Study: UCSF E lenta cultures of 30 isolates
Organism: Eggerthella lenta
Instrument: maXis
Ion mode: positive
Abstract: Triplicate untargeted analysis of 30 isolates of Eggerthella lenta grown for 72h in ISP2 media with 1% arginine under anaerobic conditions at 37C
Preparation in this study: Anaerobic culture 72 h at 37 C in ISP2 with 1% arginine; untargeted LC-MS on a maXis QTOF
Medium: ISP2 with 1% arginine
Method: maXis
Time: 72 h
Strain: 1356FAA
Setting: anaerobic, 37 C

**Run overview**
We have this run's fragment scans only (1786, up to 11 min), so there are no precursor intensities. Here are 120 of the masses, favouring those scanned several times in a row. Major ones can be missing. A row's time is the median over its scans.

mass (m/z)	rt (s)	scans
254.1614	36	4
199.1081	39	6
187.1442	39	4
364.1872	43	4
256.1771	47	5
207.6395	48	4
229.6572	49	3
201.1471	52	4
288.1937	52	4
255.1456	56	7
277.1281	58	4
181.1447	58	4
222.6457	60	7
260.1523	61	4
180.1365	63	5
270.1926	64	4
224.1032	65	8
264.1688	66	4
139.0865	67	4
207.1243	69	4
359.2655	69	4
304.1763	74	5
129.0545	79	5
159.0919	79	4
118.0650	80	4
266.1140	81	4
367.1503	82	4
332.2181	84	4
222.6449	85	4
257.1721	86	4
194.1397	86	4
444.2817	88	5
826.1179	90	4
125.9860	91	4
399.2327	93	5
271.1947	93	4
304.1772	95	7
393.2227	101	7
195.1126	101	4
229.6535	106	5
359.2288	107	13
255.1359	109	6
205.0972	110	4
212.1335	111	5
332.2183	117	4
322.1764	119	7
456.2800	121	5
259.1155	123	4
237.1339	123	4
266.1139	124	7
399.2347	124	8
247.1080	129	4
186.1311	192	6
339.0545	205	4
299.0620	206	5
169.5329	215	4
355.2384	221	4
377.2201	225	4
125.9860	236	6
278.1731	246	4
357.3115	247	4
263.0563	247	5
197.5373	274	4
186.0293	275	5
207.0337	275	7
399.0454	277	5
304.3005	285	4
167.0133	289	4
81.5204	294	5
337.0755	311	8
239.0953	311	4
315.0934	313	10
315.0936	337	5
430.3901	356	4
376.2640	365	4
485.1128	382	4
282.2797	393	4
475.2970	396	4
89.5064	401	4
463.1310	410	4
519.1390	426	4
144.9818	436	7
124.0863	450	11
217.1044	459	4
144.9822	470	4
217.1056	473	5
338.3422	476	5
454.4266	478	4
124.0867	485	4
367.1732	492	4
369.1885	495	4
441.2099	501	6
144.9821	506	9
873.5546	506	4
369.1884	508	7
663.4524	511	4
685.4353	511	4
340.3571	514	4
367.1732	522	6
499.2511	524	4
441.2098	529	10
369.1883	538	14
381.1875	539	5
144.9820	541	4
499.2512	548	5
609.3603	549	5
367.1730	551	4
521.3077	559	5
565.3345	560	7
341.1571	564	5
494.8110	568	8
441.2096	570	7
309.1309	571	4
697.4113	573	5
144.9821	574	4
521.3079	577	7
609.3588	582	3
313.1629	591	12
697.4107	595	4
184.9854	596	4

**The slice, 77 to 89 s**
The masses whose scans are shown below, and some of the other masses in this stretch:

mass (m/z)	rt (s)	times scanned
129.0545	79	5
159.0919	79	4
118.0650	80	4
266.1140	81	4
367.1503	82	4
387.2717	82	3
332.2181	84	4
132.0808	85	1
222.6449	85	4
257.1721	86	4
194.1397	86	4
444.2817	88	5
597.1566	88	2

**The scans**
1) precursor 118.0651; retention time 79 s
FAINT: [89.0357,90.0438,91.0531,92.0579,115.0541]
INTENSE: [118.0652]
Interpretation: Ion formula C8H8N+; adduct and structure open. A better scan would help confirm this.

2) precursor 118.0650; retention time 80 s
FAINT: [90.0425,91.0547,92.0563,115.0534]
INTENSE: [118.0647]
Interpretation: Ion formula C8H8N+; adduct and structure open. A better scan would help confirm this.
Peak formulas, by exact mass:
  91.0547 C7H7+ (loss of HCN)
  118.0647 C8H8N+ (precursor)

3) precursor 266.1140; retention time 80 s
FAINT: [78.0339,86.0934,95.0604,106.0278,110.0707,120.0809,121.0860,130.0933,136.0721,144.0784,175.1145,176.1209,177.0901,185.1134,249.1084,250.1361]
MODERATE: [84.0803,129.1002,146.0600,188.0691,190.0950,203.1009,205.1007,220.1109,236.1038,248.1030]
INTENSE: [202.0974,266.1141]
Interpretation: Likely formula C12H15N3O4 ([M+H]+, ion C12H16N3O4+).
Peak formulas, by exact mass:
  78.0339 C5H4N+ (loss of C7H12N2O4)
  84.0803 C5H10N+ (loss of C7H6N2O4)
  95.0604 C5H7N2+ (loss of C7H9NO4)
  110.0707 C5H8N3+ (loss of C7H8O4)
  120.0809 C8H10N+ (loss of C4H6N2O4)
  136.0721 C3H10N3O3+ (loss of C9H6O)
  146.0600 C9H8NO+ (loss of C3H8N2O3)
  202.0974 C11H12N3O+ (loss of CH2O2 + H2O)
  236.1038 C11H14N3O3+ (loss of CH2O)
  248.1030 C12H14N3O3+ (loss of H2O)
  266.1141 C12H16N3O4+ (precursor)

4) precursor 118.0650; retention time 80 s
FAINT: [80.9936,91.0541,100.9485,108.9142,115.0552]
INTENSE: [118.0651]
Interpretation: Ion formula C8H8N+; adduct and structure open. A better scan would help confirm this.
Peak formulas, by exact mass:
  91.0541 C7H7+ (loss of HCN)
  118.0651 C8H8N+ (precursor)

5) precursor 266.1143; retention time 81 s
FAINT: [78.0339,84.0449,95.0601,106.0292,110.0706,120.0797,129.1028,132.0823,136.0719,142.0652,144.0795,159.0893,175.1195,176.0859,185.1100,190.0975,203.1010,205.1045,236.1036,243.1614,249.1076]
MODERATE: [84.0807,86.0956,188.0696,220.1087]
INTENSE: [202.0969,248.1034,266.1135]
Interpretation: Likely formula C12H15N3O4 ([M+H]+, ion C12H16N3O4+).
Peak formulas, by exact mass:
  78.0339 C5H4N+ (loss of C7H12N2O4)
  84.0449 C4H6NO+ (loss of C8H10N2O3)
  84.0807 C5H10N+ (loss of C7H6N2O4)
  86.0956 C5H12N+ (loss of C7H4N2O4)
  95.0601 C5H7N2+ (loss of C7H9NO4)
  106.0292 C6H4NO+ (loss of C6H12N2O3)
  110.0706 C5H8N3+ (loss of C7H8O4)
  129.1028 C6H13N2O+ (loss of C6H3NO3)
  136.0719 C3H10N3O3+ (loss of C9H6O)
  142.0652 C10H8N+ (loss of C2H8N2O4)
  190.0975 C10H12N3O+ (loss of C2H4O3)
  202.0969 C11H12N3O+ (loss of CH2O2 + H2O)
  220.1087 C11H14N3O2+ (loss of CH2O2)
  236.1036 C11H14N3O3+ (loss of CH2O)
  248.1034 C12H14N3O3+ (loss of H2O)
  266.1135 C12H16N3O4+ (precursor)

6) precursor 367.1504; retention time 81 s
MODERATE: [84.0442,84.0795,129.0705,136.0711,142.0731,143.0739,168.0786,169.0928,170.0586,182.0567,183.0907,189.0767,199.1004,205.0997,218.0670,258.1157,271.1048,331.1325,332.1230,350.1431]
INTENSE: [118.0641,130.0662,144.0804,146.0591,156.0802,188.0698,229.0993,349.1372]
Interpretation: Ion formula C17H23N2O7+; adduct and structure open.

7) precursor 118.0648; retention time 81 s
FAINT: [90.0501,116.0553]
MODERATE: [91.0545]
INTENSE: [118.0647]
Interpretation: Ion formula C8H8N+; adduct and structure open.
Peak formulas, by exact mass:
  91.0545 C7H7+ (loss of HCN)
  118.0647 C8H8N+ (precursor)

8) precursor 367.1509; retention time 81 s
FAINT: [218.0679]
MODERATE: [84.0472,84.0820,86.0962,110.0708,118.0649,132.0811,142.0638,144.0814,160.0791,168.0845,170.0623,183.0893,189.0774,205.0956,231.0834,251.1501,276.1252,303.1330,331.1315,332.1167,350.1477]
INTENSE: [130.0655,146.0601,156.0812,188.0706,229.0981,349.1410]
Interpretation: [M+H]+ of C17H22N2O7; probably 1-beta-D-Glucopyranosyl-L-tryptophan, NC(Cc1cn(C2OC(CO)C(O)C(O)C2O)c2ccccc12)C(=O)O or a near isomer.
Peak formulas, by exact mass:
  86.0962 C5H12N+
  118.0649 C8H8N+
  130.0655 C9H8N+
  132.0811 C9H10N+
  144.0814 C10H10N+
  146.0601 C9H8NO+
  156.0812 C11H10N+
  183.0893 C9H13NO3+•
  188.0706 C11H10NO2+ (loss of C6H13NO5)
  218.0679 C11H10N2O3+•
  229.0981 C13H13N2O2+ (loss of C4H10O5)
  276.1252 C15H18NO4+ (loss of C2H5NO3)
  303.1330 C16H19N2O4+ (loss of CH2O2 + H2O)
  331.1315 C17H19N2O5+ (loss of 2 H2O)
  349.1410 C17H21N2O6+ (loss of H2O)
  350.1477 C17H22N2O6+•
Candidates for C17H22N2O7 [M+H]+, with the chance of each:
  1-beta-D-Glucopyranosyl-L-tryptophan, NC(Cc1cn(C2OC(CO)C(O)C(O)C2O)c2ccccc12)C(=O)O: 0.19
  Tryptophan 2-C-mannoside, NC(Cc1c(C2OC(CO)C(O)C(O)C2O)[nH]c2ccccc12)C(=O)O: 0.11
  none of these: 0.70

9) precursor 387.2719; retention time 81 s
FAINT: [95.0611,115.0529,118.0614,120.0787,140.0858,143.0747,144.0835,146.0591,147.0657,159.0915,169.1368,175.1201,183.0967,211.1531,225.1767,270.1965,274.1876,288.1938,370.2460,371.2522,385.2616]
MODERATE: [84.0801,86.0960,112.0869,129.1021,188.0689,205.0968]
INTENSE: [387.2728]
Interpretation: Likely formula C17H34N6O4 ([M+H]+, ion C17H35N6O4+).
Peak formulas, by exact mass:
  84.0801 C5H10N+
  86.0960 C5H12N+
  95.0611 C5H7N2+
  112.0869 C5H10N3+
  118.0614 C3H8N3O2+
  129.1021 C6H13N2O+
  146.0591 C7H6N4+•
  147.0657 C6H11O4+
  159.0915 C10H11N2+
  175.1201 C6H15N4O2+
  188.0689 C9H8N4O+•
  205.0968 C11H13N2O2+
  274.1876 C11H24N5O3+ (loss of C6H11NO)
  288.1938 C13H26N3O4+ (loss of C4H9N3)
  370.2460 C17H32N5O4+ (loss of NH3)
  371.2522 C17H33N5O4+•
  387.2728 C17H35N6O4+ (precursor)

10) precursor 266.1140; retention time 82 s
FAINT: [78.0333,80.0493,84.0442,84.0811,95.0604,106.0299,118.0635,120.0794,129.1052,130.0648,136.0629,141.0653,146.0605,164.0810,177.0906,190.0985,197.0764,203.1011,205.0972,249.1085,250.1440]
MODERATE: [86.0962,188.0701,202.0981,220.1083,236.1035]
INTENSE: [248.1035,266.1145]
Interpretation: Likely formula C12H15N3O4 ([M+H]+, ion C12H16N3O4+).
Peak formulas, by exact mass:
  78.0333 C5H4N+ (loss of C7H12N2O4)
  80.0493 C5H6N+ (loss of C7H10N2O4)
  84.0442 C4H6NO+ (loss of C8H10N2O3)
  84.0811 C5H10N+ (loss of C7H6N2O4)
  86.0962 C5H12N+ (loss of C7H4N2O4)
  95.0604 C5H7N2+ (loss of C7H9NO4)
  106.0299 C6H4NO+ (loss of C6H12N2O3)
  130.0648 C9H8N+ (loss of C3H8N2O4)
  136.0629 C7H8N2O+•
  141.0653 C6H9N2O2+ (loss of C6H7NO2)
  146.0605 C9H8NO+ (loss of C3H8N2O3)
  177.0906 C11H13O2+ (loss of CH3N3O2)
  188.0701 C11H10NO2+ (loss of CH6N2O2)
  190.0985 C10H12N3O+ (loss of C2H4O3)
  202.0981 C11H12N3O+ (loss of CH2O2 + H2O)
  205.0972 C11H13N2O2+ (loss of CH3NO2)
  220.1083 C11H14N3O2+ (loss of CH2O2)
  236.1035 C11H14N3O3+ (loss of CH2O)
  248.1035 C12H14N3O3+ (loss of H2O)
  266.1145 C12H16N3O4+ (precursor)

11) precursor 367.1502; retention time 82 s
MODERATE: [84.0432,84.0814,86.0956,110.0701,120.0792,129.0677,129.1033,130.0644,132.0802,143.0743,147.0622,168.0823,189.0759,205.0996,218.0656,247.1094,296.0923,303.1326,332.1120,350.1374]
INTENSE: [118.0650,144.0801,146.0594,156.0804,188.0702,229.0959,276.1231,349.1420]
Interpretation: Tentatively 1-beta-D-Glucopyranosyl-L-tryptophan, NC(Cc1cn(C2OC(CO)C(O)C(O)C2O)c2ccccc12)C(=O)O or a related isomer (C17H22N2O7, [M+H]+).
Peak formulas, by exact mass:
  84.0814 C5H10N+
  86.0956 C5H12N+
  118.0650 C8H8N+
  129.1033 C6H13N2O+
  130.0644 C9H8N+
  132.0802 C9H10N+
  144.0801 C10H10N+
  146.0594 C9H8NO+
  156.0804 C11H10N+
  188.0702 C11H10NO2+ (loss of C6H13NO5)
  218.0656 C8H12NO6+ (loss of C9H11NO)
  229.0959 C10H15NO5+•
  247.1094 C13H15N2O3+ (loss of C4H8O4)
  276.1231 C15H18NO4+ (loss of C2H5NO3)
  296.0923 C17H14NO4+
  332.1120 C17H18NO6+ (loss of H2O + NH3)
  349.1420 C17H21N2O6+ (loss of H2O)
Candidates for C17H22N2O7 [M+H]+, with the chance of each:
  1-beta-D-Glucopyranosyl-L-tryptophan, NC(Cc1cn(C2OC(CO)C(O)C(O)C2O)c2ccccc12)C(=O)O: 0.16
  Tryptophan 2-C-mannoside, NC(Cc1c(C2OC(CO)C(O)C(O)C2O)[nH]c2ccccc12)C(=O)O: 0.04
  none of these: 0.80

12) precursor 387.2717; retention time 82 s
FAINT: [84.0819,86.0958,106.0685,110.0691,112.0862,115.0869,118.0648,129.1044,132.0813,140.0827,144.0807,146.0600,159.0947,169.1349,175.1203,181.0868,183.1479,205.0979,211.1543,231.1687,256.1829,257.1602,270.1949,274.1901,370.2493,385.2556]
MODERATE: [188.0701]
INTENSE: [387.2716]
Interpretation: Likely formula C17H34N6O4 ([M+H]+, ion C17H35N6O4+).
Peak formulas, by exact mass:
  84.0819 C5H10N+
  86.0958 C5H12N+
  112.0862 C5H10N3+
  115.0869 C5H11N2O+
  118.0648 C8H8N+
  132.0813 C9H10N+
  140.0827 C6H10N3O+
  144.0807 C10H10N+
  146.0600 C9H8NO+
  169.1349 C9H17N2O+
  181.0868 C10H13O3+
  188.0701 C11H10NO2+
  205.0979 C11H13N2O2+
  256.1829 C16H22N3+
  257.1602 C11H21N4O3+ (loss of C6H14N2O)
  387.2716 C17H35N6O4+ (precursor)

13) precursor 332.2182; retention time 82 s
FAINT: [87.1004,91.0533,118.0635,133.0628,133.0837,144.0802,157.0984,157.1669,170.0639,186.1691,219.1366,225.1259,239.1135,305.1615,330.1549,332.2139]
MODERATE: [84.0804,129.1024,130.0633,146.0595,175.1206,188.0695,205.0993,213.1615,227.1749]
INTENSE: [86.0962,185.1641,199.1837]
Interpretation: Likely formula C15H29N3O5 ([M+H]+, ion C15H30N3O5+).
Peak formulas, by exact mass:
  84.0804 C5H10N+
  86.0962 C5H12N+
  129.1024 C6H13N2O+
  144.0802 C10H10N+
  146.0595 C9H8NO+
  157.0984 C7H13N2O2+ (loss of C8H17NO3)
  185.1641 C10H21N2O+ (loss of C5H9NO4)
  213.1615 C11H21N2O2+ (loss of C4H9NO3)
  227.1749 C12H23N2O2+ (loss of C3H7NO3)

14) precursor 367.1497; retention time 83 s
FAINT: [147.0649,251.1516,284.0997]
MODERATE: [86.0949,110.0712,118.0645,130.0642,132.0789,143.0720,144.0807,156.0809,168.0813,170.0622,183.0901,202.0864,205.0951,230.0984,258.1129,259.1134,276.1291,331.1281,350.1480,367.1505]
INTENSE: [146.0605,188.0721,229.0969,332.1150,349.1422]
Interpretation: [M+H]+ of C17H22N2O7; probably 1-beta-D-Glucopyranosyl-L-tryptophan, NC(Cc1cn(C2OC(CO)C(O)C(O)C2O)c2ccccc12)C(=O)O or a near isomer.
Peak formulas, by exact mass:
  118.0645 C8H8N+
  144.0807 C10H10N+
  146.0605 C9H8NO+
  156.0809 C11H10N+
  168.0813 C12H10N+ (loss of C5H13NO7)
  183.0901 C9H13NO3+•
  188.0721 C11H10NO2+ (loss of C6H13NO5)
  202.0864 C12H12NO2+ (loss of C5H11NO5)
  229.0969 C13H13N2O2+ (loss of C4H10O5)
  258.1129 C15H16NO3+ (loss of C2H7NO4)
  331.1281 C17H19N2O5+ (loss of 2 H2O)
  332.1150 C17H18NO6+ (loss of H2O + NH3)
  349.1422 C17H21N2O6+ (loss of H2O)
  367.1505 C17H23N2O7+ (precursor)

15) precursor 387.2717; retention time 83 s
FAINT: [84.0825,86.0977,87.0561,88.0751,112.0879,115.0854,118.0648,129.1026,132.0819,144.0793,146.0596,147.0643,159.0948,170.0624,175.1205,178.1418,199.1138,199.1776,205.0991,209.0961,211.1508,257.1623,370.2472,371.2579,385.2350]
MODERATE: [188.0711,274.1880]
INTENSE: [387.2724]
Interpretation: Likely formula C17H34N6O4 ([M+H]+, ion C17H35N6O4+). A better scan would help confirm this.
Peak formulas, by exact mass:
  87.0561 C3H7N2O+
  88.0751 C4H10NO+
  112.0879 C5H10N3+
  118.0648 C8H8N+
  129.1026 C6H13N2O+
  132.0819 C9H10N+
  146.0596 C9H8NO+
  188.0711 C11H10NO2+
  257.1623 C11H21N4O3+ (loss of C6H14N2O)
  274.1880 C11H24N5O3+ (loss of C6H11NO)
  370.2472 C17H32N5O4+ (loss of NH3)
  387.2724 C17H35N6O4+ (precursor)

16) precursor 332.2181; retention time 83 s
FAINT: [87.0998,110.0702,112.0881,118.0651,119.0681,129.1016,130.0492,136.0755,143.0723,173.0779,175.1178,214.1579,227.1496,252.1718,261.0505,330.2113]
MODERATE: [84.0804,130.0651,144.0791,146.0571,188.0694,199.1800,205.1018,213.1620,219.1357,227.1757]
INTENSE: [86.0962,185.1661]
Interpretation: Likely formula C15H29N3O5 ([M+H]+, ion C15H30N3O5+).
Peak formulas, by exact mass:
  84.0804 C5H10N+
  86.0962 C5H12N+
  118.0651 C8H8N+
  129.1016 C6H13N2O+
  130.0492 C5H8NO3+
  130.0651 C9H8N+
  136.0755 C8H10NO+
  146.0571 C4H8N3O3+ (loss of C11H22O2)
  185.1661 C10H21N2O+ (loss of C5H9NO4)
  199.1800 C11H23N2O+ (loss of C4H7NO4)
  219.1357 C9H19N2O4+ (loss of C6H11NO)
  227.1757 C12H23N2O2+ (loss of C3H7NO3)
  252.1718 C13H22N3O2+

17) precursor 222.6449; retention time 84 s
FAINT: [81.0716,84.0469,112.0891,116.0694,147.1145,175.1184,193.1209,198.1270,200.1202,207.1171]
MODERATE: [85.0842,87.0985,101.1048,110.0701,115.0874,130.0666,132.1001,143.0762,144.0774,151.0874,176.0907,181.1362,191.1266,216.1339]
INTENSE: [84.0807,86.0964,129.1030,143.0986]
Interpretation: No annotation.

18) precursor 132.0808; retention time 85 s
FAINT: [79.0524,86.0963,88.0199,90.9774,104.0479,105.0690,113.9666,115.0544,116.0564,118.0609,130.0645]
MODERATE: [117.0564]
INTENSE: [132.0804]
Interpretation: Ion formula C9H10N+; adduct and structure open. A better scan would help confirm this.

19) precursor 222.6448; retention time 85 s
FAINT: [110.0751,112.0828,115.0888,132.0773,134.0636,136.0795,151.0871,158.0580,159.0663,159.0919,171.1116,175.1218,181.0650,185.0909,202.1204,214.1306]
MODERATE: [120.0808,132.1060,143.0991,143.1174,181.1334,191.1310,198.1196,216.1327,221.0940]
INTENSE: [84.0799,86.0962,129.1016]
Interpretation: Not annotated.

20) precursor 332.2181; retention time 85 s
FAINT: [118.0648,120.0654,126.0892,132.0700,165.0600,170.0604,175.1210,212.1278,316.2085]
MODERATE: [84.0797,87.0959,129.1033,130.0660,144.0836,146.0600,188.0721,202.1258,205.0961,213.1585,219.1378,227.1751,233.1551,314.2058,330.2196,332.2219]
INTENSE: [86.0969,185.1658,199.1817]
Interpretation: Likely formula C15H29N3O5 ([M+H]+, ion C15H30N3O5+).
Peak formulas, by exact mass:
  86.0969 C5H12N+
  118.0648 C8H8N+
  120.0654 C4H10NO3+
  129.1033 C6H13N2O+
  130.0660 C9H8N+
  146.0600 C9H8NO+
  170.0604 C11H8NO+
  185.1658 C10H21N2O+ (loss of C5H9NO4)
  199.1817 C11H23N2O+ (loss of C4H7NO4)
  212.1278 C11H18NO3+ (loss of C4H12N2O2)
  219.1378 C14H19O2+
  227.1751 C12H23N2O2+ (loss of C3H7NO3)
  332.2219 C15H30N3O5+ (precursor)

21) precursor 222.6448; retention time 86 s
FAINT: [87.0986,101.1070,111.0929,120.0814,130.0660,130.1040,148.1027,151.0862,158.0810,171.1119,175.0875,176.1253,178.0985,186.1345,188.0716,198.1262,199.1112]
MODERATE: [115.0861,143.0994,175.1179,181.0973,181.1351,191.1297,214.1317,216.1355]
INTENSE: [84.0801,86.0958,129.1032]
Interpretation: No annotation.

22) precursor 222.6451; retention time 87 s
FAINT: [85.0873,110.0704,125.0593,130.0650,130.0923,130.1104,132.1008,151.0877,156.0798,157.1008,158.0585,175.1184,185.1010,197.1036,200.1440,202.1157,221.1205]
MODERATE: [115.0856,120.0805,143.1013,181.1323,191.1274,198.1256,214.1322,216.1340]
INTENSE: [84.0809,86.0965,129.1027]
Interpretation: Unknown.

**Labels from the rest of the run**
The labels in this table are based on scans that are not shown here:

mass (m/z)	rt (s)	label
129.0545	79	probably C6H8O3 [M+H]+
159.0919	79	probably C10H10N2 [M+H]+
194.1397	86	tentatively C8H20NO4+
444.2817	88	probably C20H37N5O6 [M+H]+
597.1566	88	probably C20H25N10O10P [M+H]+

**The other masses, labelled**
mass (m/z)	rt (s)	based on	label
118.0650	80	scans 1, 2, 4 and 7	probably C8H8N+
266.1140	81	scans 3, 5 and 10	probably C12H15N3O4 [M+H]+
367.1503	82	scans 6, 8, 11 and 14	likely 1-beta-D-Glucopyranosyl-L-tryptophan or an isomer, C17H22N2O7 [M+H]+
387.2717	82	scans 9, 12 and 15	probably C17H34N6O4 [M+H]+
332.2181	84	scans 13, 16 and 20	probably C15H29N3O5 [M+H]+
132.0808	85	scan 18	probably C9H10N+
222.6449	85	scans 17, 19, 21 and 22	unlabelled
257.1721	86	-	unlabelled